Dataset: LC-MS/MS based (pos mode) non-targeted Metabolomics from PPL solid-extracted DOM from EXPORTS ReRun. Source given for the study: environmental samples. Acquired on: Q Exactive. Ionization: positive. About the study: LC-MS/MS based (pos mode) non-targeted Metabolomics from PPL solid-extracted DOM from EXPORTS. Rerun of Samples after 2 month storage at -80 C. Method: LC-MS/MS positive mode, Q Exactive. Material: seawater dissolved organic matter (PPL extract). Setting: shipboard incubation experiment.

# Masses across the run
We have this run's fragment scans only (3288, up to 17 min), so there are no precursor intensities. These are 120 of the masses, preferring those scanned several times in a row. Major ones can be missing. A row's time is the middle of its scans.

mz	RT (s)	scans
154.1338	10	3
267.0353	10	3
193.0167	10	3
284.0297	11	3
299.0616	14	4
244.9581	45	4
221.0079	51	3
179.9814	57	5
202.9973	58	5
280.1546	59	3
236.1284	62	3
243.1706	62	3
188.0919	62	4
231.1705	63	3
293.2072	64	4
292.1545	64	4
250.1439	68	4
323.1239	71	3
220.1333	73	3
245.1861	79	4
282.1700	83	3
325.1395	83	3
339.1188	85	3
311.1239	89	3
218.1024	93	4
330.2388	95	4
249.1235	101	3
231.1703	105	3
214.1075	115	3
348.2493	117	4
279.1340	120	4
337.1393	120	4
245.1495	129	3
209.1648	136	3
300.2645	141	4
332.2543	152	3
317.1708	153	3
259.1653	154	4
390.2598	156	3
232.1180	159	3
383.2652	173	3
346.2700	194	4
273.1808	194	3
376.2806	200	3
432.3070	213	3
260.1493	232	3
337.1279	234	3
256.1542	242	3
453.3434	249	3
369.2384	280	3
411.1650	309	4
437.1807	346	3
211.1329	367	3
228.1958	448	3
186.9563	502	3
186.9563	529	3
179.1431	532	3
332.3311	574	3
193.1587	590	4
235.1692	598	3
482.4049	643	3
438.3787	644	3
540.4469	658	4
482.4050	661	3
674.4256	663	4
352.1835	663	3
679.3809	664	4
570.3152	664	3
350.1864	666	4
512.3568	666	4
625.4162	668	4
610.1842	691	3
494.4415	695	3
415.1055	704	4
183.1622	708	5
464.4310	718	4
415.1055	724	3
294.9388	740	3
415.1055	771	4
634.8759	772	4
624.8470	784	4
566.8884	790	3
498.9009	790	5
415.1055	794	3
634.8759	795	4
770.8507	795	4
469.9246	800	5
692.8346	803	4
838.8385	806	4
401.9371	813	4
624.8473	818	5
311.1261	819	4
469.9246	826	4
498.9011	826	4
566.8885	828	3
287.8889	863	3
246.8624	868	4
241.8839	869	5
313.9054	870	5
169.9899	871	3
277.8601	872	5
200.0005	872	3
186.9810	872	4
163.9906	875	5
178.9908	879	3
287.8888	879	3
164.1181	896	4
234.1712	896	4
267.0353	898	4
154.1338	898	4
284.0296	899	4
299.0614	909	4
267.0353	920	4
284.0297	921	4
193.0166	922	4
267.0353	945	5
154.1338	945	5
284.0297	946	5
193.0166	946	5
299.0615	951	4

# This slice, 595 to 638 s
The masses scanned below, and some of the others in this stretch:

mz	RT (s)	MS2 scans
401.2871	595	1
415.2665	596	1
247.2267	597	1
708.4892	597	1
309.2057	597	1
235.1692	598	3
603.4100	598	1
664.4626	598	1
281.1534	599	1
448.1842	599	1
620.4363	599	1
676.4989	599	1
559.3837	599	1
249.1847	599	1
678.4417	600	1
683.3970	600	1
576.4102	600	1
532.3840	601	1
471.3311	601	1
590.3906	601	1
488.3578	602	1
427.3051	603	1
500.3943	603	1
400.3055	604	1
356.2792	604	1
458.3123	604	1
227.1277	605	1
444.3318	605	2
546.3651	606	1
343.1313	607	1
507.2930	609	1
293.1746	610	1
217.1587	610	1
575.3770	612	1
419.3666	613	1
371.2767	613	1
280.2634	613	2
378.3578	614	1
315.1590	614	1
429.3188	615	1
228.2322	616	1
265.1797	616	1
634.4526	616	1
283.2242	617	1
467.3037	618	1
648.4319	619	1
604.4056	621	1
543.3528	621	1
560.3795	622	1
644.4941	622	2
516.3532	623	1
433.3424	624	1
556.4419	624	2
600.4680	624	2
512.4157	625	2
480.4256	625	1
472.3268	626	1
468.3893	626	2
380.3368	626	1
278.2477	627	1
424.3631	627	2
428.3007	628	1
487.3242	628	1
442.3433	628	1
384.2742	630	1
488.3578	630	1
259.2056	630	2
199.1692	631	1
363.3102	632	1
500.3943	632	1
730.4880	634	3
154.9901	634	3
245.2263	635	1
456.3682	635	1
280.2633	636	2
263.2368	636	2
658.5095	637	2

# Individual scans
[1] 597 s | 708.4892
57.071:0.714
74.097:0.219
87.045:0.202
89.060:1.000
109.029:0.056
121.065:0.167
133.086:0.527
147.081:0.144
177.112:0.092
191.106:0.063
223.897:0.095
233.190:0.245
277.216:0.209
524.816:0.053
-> Composition C36H70NO12+; not identified further.
Peak assignments:
277.216 C18H29O2+
233.190 C16H25O+
177.112 C8H17O4+
147.081 C10H11O+
133.086 C6H13O3+
121.065 C8H9O+
109.029 C6H5O2+
89.060 C4H9O2+
87.045 C4H7O2+
57.071 C4H9+

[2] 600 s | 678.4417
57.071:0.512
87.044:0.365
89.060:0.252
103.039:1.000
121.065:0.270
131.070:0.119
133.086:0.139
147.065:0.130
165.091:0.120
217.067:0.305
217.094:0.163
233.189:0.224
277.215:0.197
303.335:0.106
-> C34H64NO12+; most likely C34H60O12 as [M+NH4]+. No structure assigned.
Possible structures for C34H60O12 [M+NH4]+ (probability):
CC(C)(C)CC(C)(C)c1ccc(OCCOCCOCCOCCOCCOCCOCCOCCOCCOCC(=O)O)cc1 (in silico) (0.13)
CCCCCCCCc1ccc(OCCOCCOCCOCCOCCOCCOCCOCCOCCOCC(=O)O)cc1 (0.09)
other (0.78)
Peak assignments:
165.091 C10H13O2+
147.065 C6H11O4+
133.086 C6H13O3+
131.070 C6H11O3+
121.065 C8H9O+
103.039 C4H7O3+
89.060 C4H9O2+
87.044 C4H7O2+
57.071 C4H9+

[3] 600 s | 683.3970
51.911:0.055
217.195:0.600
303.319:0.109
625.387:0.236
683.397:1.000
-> Comes out with scan 2, and the two masses fit one molecule, C34H60O12, as [M+NH4]+ there and [M+Na]+ here. So this ion is probably C34H60NaO12+.
Peak assignments:
683.397 precursor
217.195 C16H25+

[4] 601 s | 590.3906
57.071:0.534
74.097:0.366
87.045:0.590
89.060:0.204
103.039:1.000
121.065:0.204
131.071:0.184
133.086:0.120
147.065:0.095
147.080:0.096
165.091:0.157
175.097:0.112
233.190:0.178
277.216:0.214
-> Composition C30H56NO10+; not identified further.
Peak assignments:
277.216 C18H29O2+
233.190 C16H25O+
175.097 C8H15O4+
165.091 C10H13O2+
147.080 C10H11O+
147.065 C6H11O4+
133.086 C6H13O3+
131.071 C6H11O3+
121.065 C8H9O+
103.039 C4H7O3+
89.060 C4H9O2+
87.045 C4H7O2+
57.071 C4H9+

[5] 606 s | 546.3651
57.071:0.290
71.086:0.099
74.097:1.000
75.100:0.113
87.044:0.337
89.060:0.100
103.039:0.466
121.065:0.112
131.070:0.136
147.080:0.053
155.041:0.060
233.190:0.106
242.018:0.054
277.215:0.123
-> Composition C28H52NO9+; not identified further.
Peak assignments:
233.190 C16H25O+
147.080 C10H11O+
131.070 C6H11O3+
121.065 C8H9O+
103.039 C4H7O3+
89.060 C4H9O2+
87.044 C4H7O2+
71.086 C5H11+
57.071 C4H9+

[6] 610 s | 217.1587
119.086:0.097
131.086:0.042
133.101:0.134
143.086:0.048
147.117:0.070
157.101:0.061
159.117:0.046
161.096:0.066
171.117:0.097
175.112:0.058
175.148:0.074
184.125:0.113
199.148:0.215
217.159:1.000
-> Composition C15H21O+; not identified further.
Peak assignments:
217.159 precursor
199.148 C15H19+ (H2O lost)
184.125 C14H16+•
175.148 C13H19+ (C2H2O lost)
175.112 C12H15O+ (C3H6 lost)
171.117 C13H15+ (C2H6O lost)
161.096 C11H13O+ (C4H8 lost)
159.117 C12H15+ (C3H6O lost)
157.101 C12H13+ (C3H8O lost)
147.117 C11H15+ (C4H6O lost)
143.086 C11H11+ (C4H10O lost)
133.101 C10H13+ (C5H8O lost)
131.086 C10H11+ (C5H10O lost)
119.086 C9H11+ (C6H10O lost)

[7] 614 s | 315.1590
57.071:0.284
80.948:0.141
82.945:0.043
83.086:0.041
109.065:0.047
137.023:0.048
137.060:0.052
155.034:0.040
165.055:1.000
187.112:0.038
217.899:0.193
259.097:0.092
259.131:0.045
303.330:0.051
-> C19H23O4+; most likely C19H22O4 as [M+H]+. No structure assigned.
Peak assignments:
259.097 C15H15O4+ (C4H8 lost)
165.055 C9H9O3+ (C10H14O lost)
137.060 C8H9O2+ (C11H14O2 lost)
137.023 C7H5O3+ (C12H18O lost)
109.065 C7H9O+
83.086 C6H11+
57.071 C4H9+

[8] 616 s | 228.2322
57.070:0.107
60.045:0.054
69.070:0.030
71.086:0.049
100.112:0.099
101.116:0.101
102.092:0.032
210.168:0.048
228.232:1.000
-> C14H30NO+; most likely C14H29NO as [M+H]+. No structure assigned.
Possible structures for C14H29NO [M+H]+ (probability):
N-dodecylacetamide, CCCCCCCCCCCCNC(C)=O (0.35)
other (0.65)
Peak assignments:
228.232 precursor
102.092 C5H12NO+ (C9H18 lost)
100.112 C6H14N+ (C8H16O lost)
71.086 C5H11+ (C9H19NO lost)
69.070 C5H9+ (C9H21NO lost)
60.045 C2H6NO+ (C12H24 lost)
57.070 C4H9+ (C10H21NO lost)

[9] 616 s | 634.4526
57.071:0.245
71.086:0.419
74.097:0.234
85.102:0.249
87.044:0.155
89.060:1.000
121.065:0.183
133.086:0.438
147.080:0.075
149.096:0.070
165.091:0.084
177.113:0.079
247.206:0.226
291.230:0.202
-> Composition C33H64NO10+; not identified further.
Peak assignments:
247.206 C17H27O+
177.113 C8H17O4+
165.091 C10H13O2+
149.096 C10H13O+
147.080 C10H11O+
133.086 C6H13O3+
121.065 C8H9O+
89.060 C4H9O2+
87.044 C4H7O2+
85.102 C6H13+
71.086 C5H11+
57.071 C4H9+

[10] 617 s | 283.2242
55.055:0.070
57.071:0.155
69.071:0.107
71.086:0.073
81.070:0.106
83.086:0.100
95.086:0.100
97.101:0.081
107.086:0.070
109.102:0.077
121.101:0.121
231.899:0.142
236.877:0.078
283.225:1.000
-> C15H32NaO3+; most likely C15H32O3 as [M+Na]+. No structure assigned. Another ion of the same compound would help confirm this.
Peak assignments:
283.225 precursor
121.101 C9H13+
109.102 C8H13+
107.086 C8H11+
97.101 C7H13+
95.086 C7H11+
83.086 C6H11+
81.070 C6H9+
71.086 C5H11+
69.071 C5H9+
57.071 C4H9+
55.055 C4H7+

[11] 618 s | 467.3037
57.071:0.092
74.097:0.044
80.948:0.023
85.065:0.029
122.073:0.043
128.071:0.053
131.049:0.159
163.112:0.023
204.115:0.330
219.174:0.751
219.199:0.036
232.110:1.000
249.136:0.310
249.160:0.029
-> By mass alone: 131.049 C9H7O+, 128.071 C6H10NO2+.

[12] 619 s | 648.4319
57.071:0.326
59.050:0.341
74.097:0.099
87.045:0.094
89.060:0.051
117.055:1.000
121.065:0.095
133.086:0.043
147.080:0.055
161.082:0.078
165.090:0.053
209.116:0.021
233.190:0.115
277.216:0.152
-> C33H62NO11+; most likely C33H58O11 as [M+NH4]+. No structure assigned.
Possible structures for C33H58O11 [M+NH4]+ (probability):
COC(=O)COCCOCCOCCOCCOCCOCCOCCOCCOc1ccc(C(C)(C)CC(C)(C)C)cc1 (in silico) (0.19)
CCCCCCCCc1ccc(OCCOCCOCCOCCOCCOCCOCCOCCOCC(=O)OC)cc1 (0.04)
other (0.77)
Peak assignments:
233.190 C16H25O+
161.082 C7H13O4+
147.080 C10H11O+
133.086 C6H13O3+
121.065 C8H9O+
117.055 C5H9O3+
89.060 C4H9O2+
87.045 C4H7O2+
59.050 C3H7O+
57.071 C4H9+

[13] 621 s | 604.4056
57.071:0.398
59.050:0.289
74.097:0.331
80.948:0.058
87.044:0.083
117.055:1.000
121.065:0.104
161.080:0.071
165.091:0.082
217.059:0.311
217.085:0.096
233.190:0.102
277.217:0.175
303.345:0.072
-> Composition C31H58NO10+; not identified further.
Peak assignments:
277.217 C18H29O2+
233.190 C16H25O+
217.059 C8H11NO6+•
165.091 C10H13O2+
121.065 C8H9O+
117.055 C5H9O3+
87.044 C4H7O2+
59.050 C3H7O+
57.071 C4H9+

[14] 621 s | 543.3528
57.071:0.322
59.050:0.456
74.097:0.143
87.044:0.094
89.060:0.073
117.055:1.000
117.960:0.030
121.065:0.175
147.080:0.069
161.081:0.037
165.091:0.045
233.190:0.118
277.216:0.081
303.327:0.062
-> [M+H]+ of C29H50O9; a weak lead is CCCCCCCCc1ccc(OCCOCCOCCOCCOCCOCCOCC(=O)OC)cc1 or something close to it.
Possible structures for C29H50O9 [M+H]+ (probability):
CCCCCCCCc1ccc(OCCOCCOCCOCCOCCOCCOCC(=O)OC)cc1 (0.18)
other (0.82)
Peak assignments:
277.216 C18H29O2+
233.190 C16H25O+
165.091 C10H13O2+
147.080 C10H11O+
121.065 C8H9O+
117.055 C5H9O3+
89.060 C4H9O2+
87.044 C4H7O2+
59.050 C3H7O+
57.071 C4H9+

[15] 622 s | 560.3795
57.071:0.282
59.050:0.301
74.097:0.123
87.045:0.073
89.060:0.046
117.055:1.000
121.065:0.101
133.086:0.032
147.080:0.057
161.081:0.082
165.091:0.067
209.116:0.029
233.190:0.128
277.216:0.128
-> Comes out with scan 14, and the two masses fit one molecule, C29H50O9, as [M+H]+ there and [M+NH4]+ here. So this ion is probably C29H54NO9+.
Possible structures for C29H50O9 [M+NH4]+ (probability):
COC(=O)COCCOCCOCCOCCOCCOCCOc1ccc(C(C)(C)CC(C)(C)C)cc1 (in silico) (0.22)
CCCCCCCCc1ccc(OCCOCCOCCOCCOCCOCCOCC(=O)OC)cc1 (0.05)
other (0.73)
Peak assignments:
277.216 C18H29O2+
233.190 C16H25O+
165.091 C10H13O2+
161.081 C7H13O4+
121.065 C8H9O+
117.055 C5H9O3+
89.060 C4H9O2+
87.045 C4H7O2+
59.050 C3H7O+
57.071 C4H9+

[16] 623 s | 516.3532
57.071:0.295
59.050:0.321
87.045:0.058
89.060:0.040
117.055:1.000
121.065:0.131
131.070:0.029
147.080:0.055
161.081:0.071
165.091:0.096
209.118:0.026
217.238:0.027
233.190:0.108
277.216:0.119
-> C27H50NO8+; most likely C27H46O8 as [M+NH4]+. No structure assigned.
Possible structures for C27H46O8 [M+NH4]+ (probability):
COC(=O)COCCOCCOCCOCCOCCOc1ccc(C(C)(C)CC(C)(C)C)cc1 (in silico) (0.23)
other (0.77)
Peak assignments:
277.216 C18H29O2+
233.190 C16H25O+
165.091 C10H13O2+
161.081 C7H13O4+
147.080 C10H11O+
121.065 C8H9O+
117.055 C5H9O3+
87.045 C4H7O2+
59.050 C3H7O+
57.071 C4H9+

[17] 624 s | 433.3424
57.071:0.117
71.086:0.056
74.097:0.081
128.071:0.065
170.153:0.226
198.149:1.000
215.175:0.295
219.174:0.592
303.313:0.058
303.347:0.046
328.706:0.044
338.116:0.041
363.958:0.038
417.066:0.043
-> C26H45N2O3+; most likely C26H44N2O3 as [M+H]+. No structure assigned.
Peak assignments:
219.174 C15H23O+
215.175 C11H23N2O2+
198.149 C11H20NO2+
128.071 C6H10NO2+
74.097 C4H12N+
71.086 C5H11+
57.071 C4H9+

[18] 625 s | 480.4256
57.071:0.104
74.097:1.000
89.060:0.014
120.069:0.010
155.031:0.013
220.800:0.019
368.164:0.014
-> Best ion formula, uncertain: C26H58NO6+.
Peak assignments:
57.071 C4H9+

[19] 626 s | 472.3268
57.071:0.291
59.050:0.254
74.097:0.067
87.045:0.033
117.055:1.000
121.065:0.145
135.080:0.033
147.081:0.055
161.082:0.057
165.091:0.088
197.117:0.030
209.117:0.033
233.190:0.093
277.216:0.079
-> C25H46NO7+; most likely C25H42O7 as [M+NH4]+. No structure assigned. Class: Benzene and substituted derivatives.
Possible structures for C25H42O7 [M+NH4]+ (probability):
COC(=O)COCCOCCOCCOCCOc1ccc(C(C)(C)CC(C)(C)C)cc1 (in silico) (0.21)
CCCCCCCCc1ccc(OCCOCCOCCOCCOCC(=O)OC)cc1 (0.04)
other (0.75)
Peak assignments:
277.216 C18H29O2+ (C7H17NO5 lost)
233.190 C16H25O+
165.091 C10H13O2+
161.082 C7H13O4+
147.081 C10H11O+
121.065 C8H9O+
117.055 C5H9O3+
59.050 C3H7O+
57.071 C4H9+

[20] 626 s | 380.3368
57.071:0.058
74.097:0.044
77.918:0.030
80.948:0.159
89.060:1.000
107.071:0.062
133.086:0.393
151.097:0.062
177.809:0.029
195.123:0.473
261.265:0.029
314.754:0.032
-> [M+NH4]+ of C20H42O5; a weak lead is 3,6,9,12-Tetraoxatetracosan-1-ol, CCCCCCCCCCCCOCCOCCOCCOCCO or something close to it.
Peak assignments:
195.123 C8H19O5+ (C12H27N lost)
151.097 C6H15O4+
107.071 C4H11O3+
57.071 C4H9+

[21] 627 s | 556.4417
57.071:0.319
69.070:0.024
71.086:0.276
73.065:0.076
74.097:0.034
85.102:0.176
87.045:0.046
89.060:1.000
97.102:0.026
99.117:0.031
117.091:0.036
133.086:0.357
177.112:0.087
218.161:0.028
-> Likely Octaethylene glycol monododecyl ether, CCCCCCCCCCCCOCCOCCOCCOCCOCCOCCOCCOCCO or a close isomer (C28H58O9, [M+NH4]+).
Peak assignments:
177.112 C8H17O4+
133.086 C6H13O3+
89.060 C4H9O2+
87.045 C4H7O2+
85.102 C6H13+
73.065 C4H9O+
71.086 C5H11+
57.071 C4H9+

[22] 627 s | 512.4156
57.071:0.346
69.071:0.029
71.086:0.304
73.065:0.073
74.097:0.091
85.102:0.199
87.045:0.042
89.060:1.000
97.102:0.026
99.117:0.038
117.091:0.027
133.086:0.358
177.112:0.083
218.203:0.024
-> [M+NH4]+ of C26H54O8; a weak lead is Dodecylheptaglycol, CCCCCCCCCCCCOCCOCCOCCOCCOCCOCCOCCO or something close to it. Class: Organooxygen compounds.
Peak assignments:
177.112 C8H17O4+
133.086 C6H13O3+
89.060 C4H9O2+
87.045 C4H7O2+
85.102 C6H13+
73.065 C4H9O+
71.086 C5H11+
57.071 C4H9+

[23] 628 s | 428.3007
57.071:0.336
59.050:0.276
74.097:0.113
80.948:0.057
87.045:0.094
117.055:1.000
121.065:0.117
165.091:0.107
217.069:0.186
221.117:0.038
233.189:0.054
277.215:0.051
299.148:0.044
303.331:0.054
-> C23H42NO6+; most likely C23H38O6 as [M+NH4]+. No structure assigned.
Possible structures for C23H38O6 [M+NH4]+ (probability):
COC(=O)COCCOCCOCCOc1ccc(C(C)(C)CC(C)(C)C)cc1 (in silico) (0.17)
other (0.83)
Peak assignments:
165.091 C10H13O2+
121.065 C8H9O+
117.055 C5H9O3+
87.045 C4H7O2+
59.050 C3H7O+
57.071 C4H9+

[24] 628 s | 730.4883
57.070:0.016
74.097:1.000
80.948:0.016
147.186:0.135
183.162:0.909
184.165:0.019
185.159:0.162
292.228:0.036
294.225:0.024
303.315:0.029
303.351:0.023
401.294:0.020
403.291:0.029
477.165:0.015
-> Candidate ion formulas, none certain: C42H68NO9+, score 0.49. By mass alone: 74.097 C4H12N+.

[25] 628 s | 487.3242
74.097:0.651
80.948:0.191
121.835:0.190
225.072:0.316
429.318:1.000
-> Best ion formula, uncertain: C24H48NaO8+. This scan alone may not settle the call.

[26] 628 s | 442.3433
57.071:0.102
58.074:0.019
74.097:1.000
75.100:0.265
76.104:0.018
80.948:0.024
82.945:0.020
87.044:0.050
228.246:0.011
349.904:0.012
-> Candidate ion formulas, none certain: C27H44N3O2+, score 0.15. By mass alone: 87.044 C4H7O2+, 74.097 C4H12N+.

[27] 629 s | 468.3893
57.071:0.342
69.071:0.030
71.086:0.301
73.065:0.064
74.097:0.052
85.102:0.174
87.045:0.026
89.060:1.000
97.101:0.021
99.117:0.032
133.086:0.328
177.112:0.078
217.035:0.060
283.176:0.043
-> [M+NH4]+ of C24H50O7; a weak lead is Hexaethylene glycol monododecyl ether, CCCCCCCCCCCCOCCOCCOCCOCCOCCOCCO or something close to it.
Peak assignments:
283.176 C12H27O7+ (C12H27N lost)
85.102 C6H13+
73.065 C4H9O+
71.086 C5H11+
57.071 C4H9+

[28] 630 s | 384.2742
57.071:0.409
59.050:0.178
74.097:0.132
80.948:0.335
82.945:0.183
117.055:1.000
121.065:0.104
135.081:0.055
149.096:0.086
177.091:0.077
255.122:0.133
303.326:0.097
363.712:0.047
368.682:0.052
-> C21H38NO5+; most likely C21H34O5 as [M+NH4]+. No structure assigned.
Peak assignments:
177.091 C11H13O2+
149.096 C10H13O+
135.081 C9H11O+
121.065 C8H9O+
117.055 C5H9O3+
59.050 C3H7O+
57.071 C4H9+

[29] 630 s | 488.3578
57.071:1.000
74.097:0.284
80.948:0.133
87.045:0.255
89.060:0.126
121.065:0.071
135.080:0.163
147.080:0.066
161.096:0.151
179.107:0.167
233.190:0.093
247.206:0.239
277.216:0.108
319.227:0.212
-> By mass alone: 147.080 C10H11O+, 121.065 C8H9O+, 89.060 C4H9O2+, 87.045 C4H7O2+.

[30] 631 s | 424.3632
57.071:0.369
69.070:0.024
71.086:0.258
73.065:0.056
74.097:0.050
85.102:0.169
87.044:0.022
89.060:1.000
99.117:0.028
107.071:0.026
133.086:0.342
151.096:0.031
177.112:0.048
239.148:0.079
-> [M+NH4]+ of C22H46O6; a weak lead is Laureth-5, CCCCCCCCCCCCOCCOCCOCCOCCOCCO or something close to it. Class: Organooxygen compounds.
Peak assignments:
85.102 C6H13+
73.065 C4H9O+
71.086 C5H11+
57.071 C4H9+

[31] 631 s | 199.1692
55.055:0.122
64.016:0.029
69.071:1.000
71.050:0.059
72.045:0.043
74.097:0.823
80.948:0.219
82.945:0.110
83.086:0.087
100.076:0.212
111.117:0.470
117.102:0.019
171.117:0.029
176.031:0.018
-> Composition C12H23O2+; not identified further.
Possible structures (probability):
CC(C)C(=O)OCC(C)(C)C(O)C(C)C as [M+H-H2O]+ (0.12)
[(E)-6-methylhept-4-enyl] 2-methylpropanoate, CC(C)C=CCCCOC(=O)C(C)C as [M+H]+ (0.03)
other (0.85)
Peak assignments:
111.117 C8H15+ (C4H8O2 lost)
83.086 C6H11+ (C6H12O2 lost)
71.050 C4H7O+ (C8H16O lost)
69.071 C5H9+ (C7H14O2 lost)
55.055 C4H7+ (C8H16O2 lost)

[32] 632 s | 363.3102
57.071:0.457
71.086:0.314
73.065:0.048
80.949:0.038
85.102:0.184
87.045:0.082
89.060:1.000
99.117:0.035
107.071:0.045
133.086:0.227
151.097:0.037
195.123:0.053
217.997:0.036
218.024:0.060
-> Likely 3,6,9,12-Tetraoxatetracosan-1-ol, CCCCCCCCCCCCOCCOCCOCCOCCO or a close isomer (C20H42O5, [M+H]+). Class: Organooxygen compounds.
Peak assignments:
195.123 C8H19O5+ (C12H24 lost)
107.071 C4H11O3+
87.045 C4H7O2+
85.102 C6H13+
73.065 C4H9O+
71.086 C5H11+
57.071 C4H9+

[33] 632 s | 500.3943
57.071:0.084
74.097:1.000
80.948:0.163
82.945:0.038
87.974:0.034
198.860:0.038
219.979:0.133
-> Candidate ion formulas, none certain: C28H54NO6+, score 0.32. By mass alone: 74.097 C4H12N+.

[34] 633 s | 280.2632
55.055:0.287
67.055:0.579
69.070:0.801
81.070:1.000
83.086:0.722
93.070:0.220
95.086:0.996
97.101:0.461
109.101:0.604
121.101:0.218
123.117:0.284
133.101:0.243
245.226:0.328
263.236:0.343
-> A weak lead: FA 18:2 amide, C18H33NO, [M+H]+.
Peak assignments:
133.101 C10H13+
123.117 C9H15+ (C9H19NO lost)
121.101 C9H13+ (C9H21NO lost)
109.101 C8H13+ (C10H21NO lost)
97.101 C7H13+ (C11H21NO lost)
95.086 C7H11+ (C11H23NO lost)
93.070 C7H9+ (C11H25NO lost)
83.086 C6H11+ (C12H23NO lost)
81.070 C6H9+ (C12H25NO lost)
69.070 C5H9+
67.055 C5H7+
55.055 C4H7+

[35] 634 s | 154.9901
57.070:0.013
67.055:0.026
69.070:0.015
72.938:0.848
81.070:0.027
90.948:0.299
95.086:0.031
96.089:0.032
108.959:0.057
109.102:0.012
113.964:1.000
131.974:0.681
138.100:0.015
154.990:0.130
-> Likely inorganic or metal-containing ion.

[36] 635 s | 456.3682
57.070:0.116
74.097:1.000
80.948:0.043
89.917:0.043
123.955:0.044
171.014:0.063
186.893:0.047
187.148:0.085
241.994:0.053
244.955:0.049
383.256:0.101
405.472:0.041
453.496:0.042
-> Candidate ion formulas, none certain: C26H50NO5+, score 0.75. If right, neutral C26H49NO5, [M+H]+. Assuming C26H50NO5+: peaks explained: 187.148 C14H19+, 74.097 C4H12N+, 57.070 C4H9+.

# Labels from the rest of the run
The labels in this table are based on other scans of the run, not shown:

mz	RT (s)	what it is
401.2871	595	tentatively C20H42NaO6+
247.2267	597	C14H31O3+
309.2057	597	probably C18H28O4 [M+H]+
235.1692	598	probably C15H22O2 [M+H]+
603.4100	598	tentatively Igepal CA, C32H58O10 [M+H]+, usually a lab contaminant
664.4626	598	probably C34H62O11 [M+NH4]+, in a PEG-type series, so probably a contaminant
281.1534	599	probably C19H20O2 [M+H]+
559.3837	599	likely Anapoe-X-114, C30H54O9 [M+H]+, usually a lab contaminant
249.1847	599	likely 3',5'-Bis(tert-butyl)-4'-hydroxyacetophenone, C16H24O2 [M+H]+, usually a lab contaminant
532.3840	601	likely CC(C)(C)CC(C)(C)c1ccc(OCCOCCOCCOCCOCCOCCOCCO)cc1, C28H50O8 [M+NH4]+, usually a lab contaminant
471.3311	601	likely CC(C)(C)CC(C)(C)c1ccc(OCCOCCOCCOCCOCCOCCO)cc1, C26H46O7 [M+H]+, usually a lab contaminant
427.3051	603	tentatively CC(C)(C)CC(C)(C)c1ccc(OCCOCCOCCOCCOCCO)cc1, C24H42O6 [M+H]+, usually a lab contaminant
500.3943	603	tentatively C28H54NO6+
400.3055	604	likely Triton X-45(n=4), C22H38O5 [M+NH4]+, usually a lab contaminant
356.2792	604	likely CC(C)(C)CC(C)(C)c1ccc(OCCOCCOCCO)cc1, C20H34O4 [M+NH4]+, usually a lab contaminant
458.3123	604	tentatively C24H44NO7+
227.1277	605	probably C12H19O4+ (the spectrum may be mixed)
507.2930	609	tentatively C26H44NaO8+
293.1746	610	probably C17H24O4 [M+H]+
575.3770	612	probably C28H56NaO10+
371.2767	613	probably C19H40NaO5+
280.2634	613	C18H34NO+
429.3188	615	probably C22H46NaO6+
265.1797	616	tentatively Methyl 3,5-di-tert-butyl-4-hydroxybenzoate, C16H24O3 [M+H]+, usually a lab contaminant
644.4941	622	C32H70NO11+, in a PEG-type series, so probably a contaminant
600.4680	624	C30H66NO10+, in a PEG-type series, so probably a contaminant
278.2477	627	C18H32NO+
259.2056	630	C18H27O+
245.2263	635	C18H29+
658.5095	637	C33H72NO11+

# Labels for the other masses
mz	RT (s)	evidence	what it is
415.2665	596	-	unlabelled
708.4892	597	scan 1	C36H70NO12+, in a PEG-type series, so probably a contaminant
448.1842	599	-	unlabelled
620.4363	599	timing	probably [M+NH4]+ of the molecule that gives 603.4100 (tentatively Igepal CA), usually a lab contaminant
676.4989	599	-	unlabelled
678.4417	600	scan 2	probably C34H60O12 [M+NH4]+
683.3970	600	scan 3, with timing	probably [M+Na]+ of the molecule that gives 678.4417 (C34H60O12)
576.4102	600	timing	probably [M+NH4]+ of the molecule that gives 559.3837 (likely Anapoe-X-114), usually a lab contaminant
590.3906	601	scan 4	C30H56NO10+
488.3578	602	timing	probably [M+NH4]+ of the molecule that gives 471.3311 (C26H46O7), usually a lab contaminant
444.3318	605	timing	probably [M+NH4]+ of the molecule that gives 427.3051 (tentatively CC(C)(C)CC(C)(C)c1ccc(OCCOCCOCCOCCOCCO)cc1), usually a lab contaminant
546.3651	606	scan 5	C28H52NO9+
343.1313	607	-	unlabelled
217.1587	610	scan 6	C15H21O+
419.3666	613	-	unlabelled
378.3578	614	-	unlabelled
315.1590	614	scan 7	probably C19H22O4 [M+H]+
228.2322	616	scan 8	probably C14H29NO [M+H]+
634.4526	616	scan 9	C33H64NO10+
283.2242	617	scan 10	probably C15H32O3 [M+Na]+
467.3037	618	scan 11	unlabelled
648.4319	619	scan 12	probably C33H58O11 [M+NH4]+
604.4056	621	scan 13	C31H58NO10+
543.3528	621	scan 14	tentatively CCCCCCCCc1ccc(OCCOCCOCCOCCOCCOCCOCC(=O)OC)cc1 or an isomer, C29H50O9 [M+H]+, usually a lab contaminant
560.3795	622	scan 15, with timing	probably [M+NH4]+ of the molecule that gives 543.3528 (C29H50O9), usually a lab contaminant
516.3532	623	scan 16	probably C27H46O8 [M+NH4]+
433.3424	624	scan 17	probably C26H44N2O3 [M+H]+
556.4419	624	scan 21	likely Octaethylene glycol monododecyl ether or an isomer, C28H58O9 [M+NH4]+, usually a lab contaminant
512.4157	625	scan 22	tentatively Dodecylheptaglycol or an isomer, C26H54O8 [M+NH4]+, usually a lab contaminant
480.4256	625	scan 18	tentatively C26H58NO6+
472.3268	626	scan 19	probably C25H42O7 [M+NH4]+
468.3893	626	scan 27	tentatively Hexaethylene glycol monododecyl ether or an isomer, C24H50O7 [M+NH4]+, usually a lab contaminant
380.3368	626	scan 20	tentatively 3,6,9,12-Tetraoxatetracosan-1-ol or an isomer, C20H42O5 [M+NH4]+, usually a lab contaminant
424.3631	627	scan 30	tentatively Laureth-5 or an isomer, C22H46O6 [M+NH4]+, usually a lab contaminant
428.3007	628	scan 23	probably C23H38O6 [M+NH4]+
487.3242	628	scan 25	tentatively C24H48NaO8+
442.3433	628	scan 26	unlabelled
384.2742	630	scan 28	probably C21H34O5 [M+NH4]+
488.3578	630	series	probably an ethoxylated polymer, one of a series with steps of C2H4O
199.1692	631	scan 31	C12H23O2+
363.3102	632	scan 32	likely 3,6,9,12-Tetraoxatetracosan-1-ol or an isomer, C20H42O5 [M+H]+, usually a lab contaminant
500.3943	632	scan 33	unlabelled
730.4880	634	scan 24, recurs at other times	unlabelled (perhaps background, or a peak's tail)
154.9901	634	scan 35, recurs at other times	probably an inorganic or metal-containing ion (perhaps background, or a peak's tail)
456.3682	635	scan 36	unlabelled
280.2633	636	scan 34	tentatively FA 18:2 amide, C18H33NO [M+H]+
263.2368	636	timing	probably [M+H-NH3]+ of the molecule that gives 280.2633 (tentatively FA 18:2 amide)

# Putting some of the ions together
- At 598 s, 2 masses probably come from one molecule, tentatively Igepal CA (C32H58O10), usually a lab contaminant: 603.4100 [M+H]+ and 620.4363 [M+NH4]+.
- At 599 s, 2 masses probably come from one molecule, likely Anapoe-X-114 (C30H54O9), usually a lab contaminant: 559.3837 [M+H]+ and 576.4102 [M+NH4]+.
- At 600 s, 2 masses probably come from one molecule, C34H60O12: 678.4417 [M+NH4]+ and 683.3970 [M+Na]+.
- At 601 s, 2 masses probably come from one molecule, likely CC(C)(C)CC(C)(C)c1ccc(OCCOCCOCCOCCOCCOCCO)cc1 (C26H46O7), usually a lab contaminant: 471.3311 [M+H]+ and 488.3578 [M+NH4]+.
- At 603 s, 2 masses probably come from one molecule, tentatively CC(C)(C)CC(C)(C)c1ccc(OCCOCCOCCOCCOCCO)cc1 (C24H42O6), usually a lab contaminant: 427.3051 [M+H]+ and 444.3318 [M+NH4]+.
- At 621 s, 2 masses probably come from one molecule, tentatively CCCCCCCCc1ccc(OCCOCCOCCOCCOCCOCCOCC(=O)OC)cc1 or an isomer (C29H50O9), usually a lab contaminant: 543.3528 [M+H]+ and 560.3795 [M+NH4]+.
- At 636 s, 2 masses probably come from one molecule, tentatively FA 18:2 amide (C18H33NO): 280.2633 [M+H]+ and 263.2368 [M+H-NH3]+.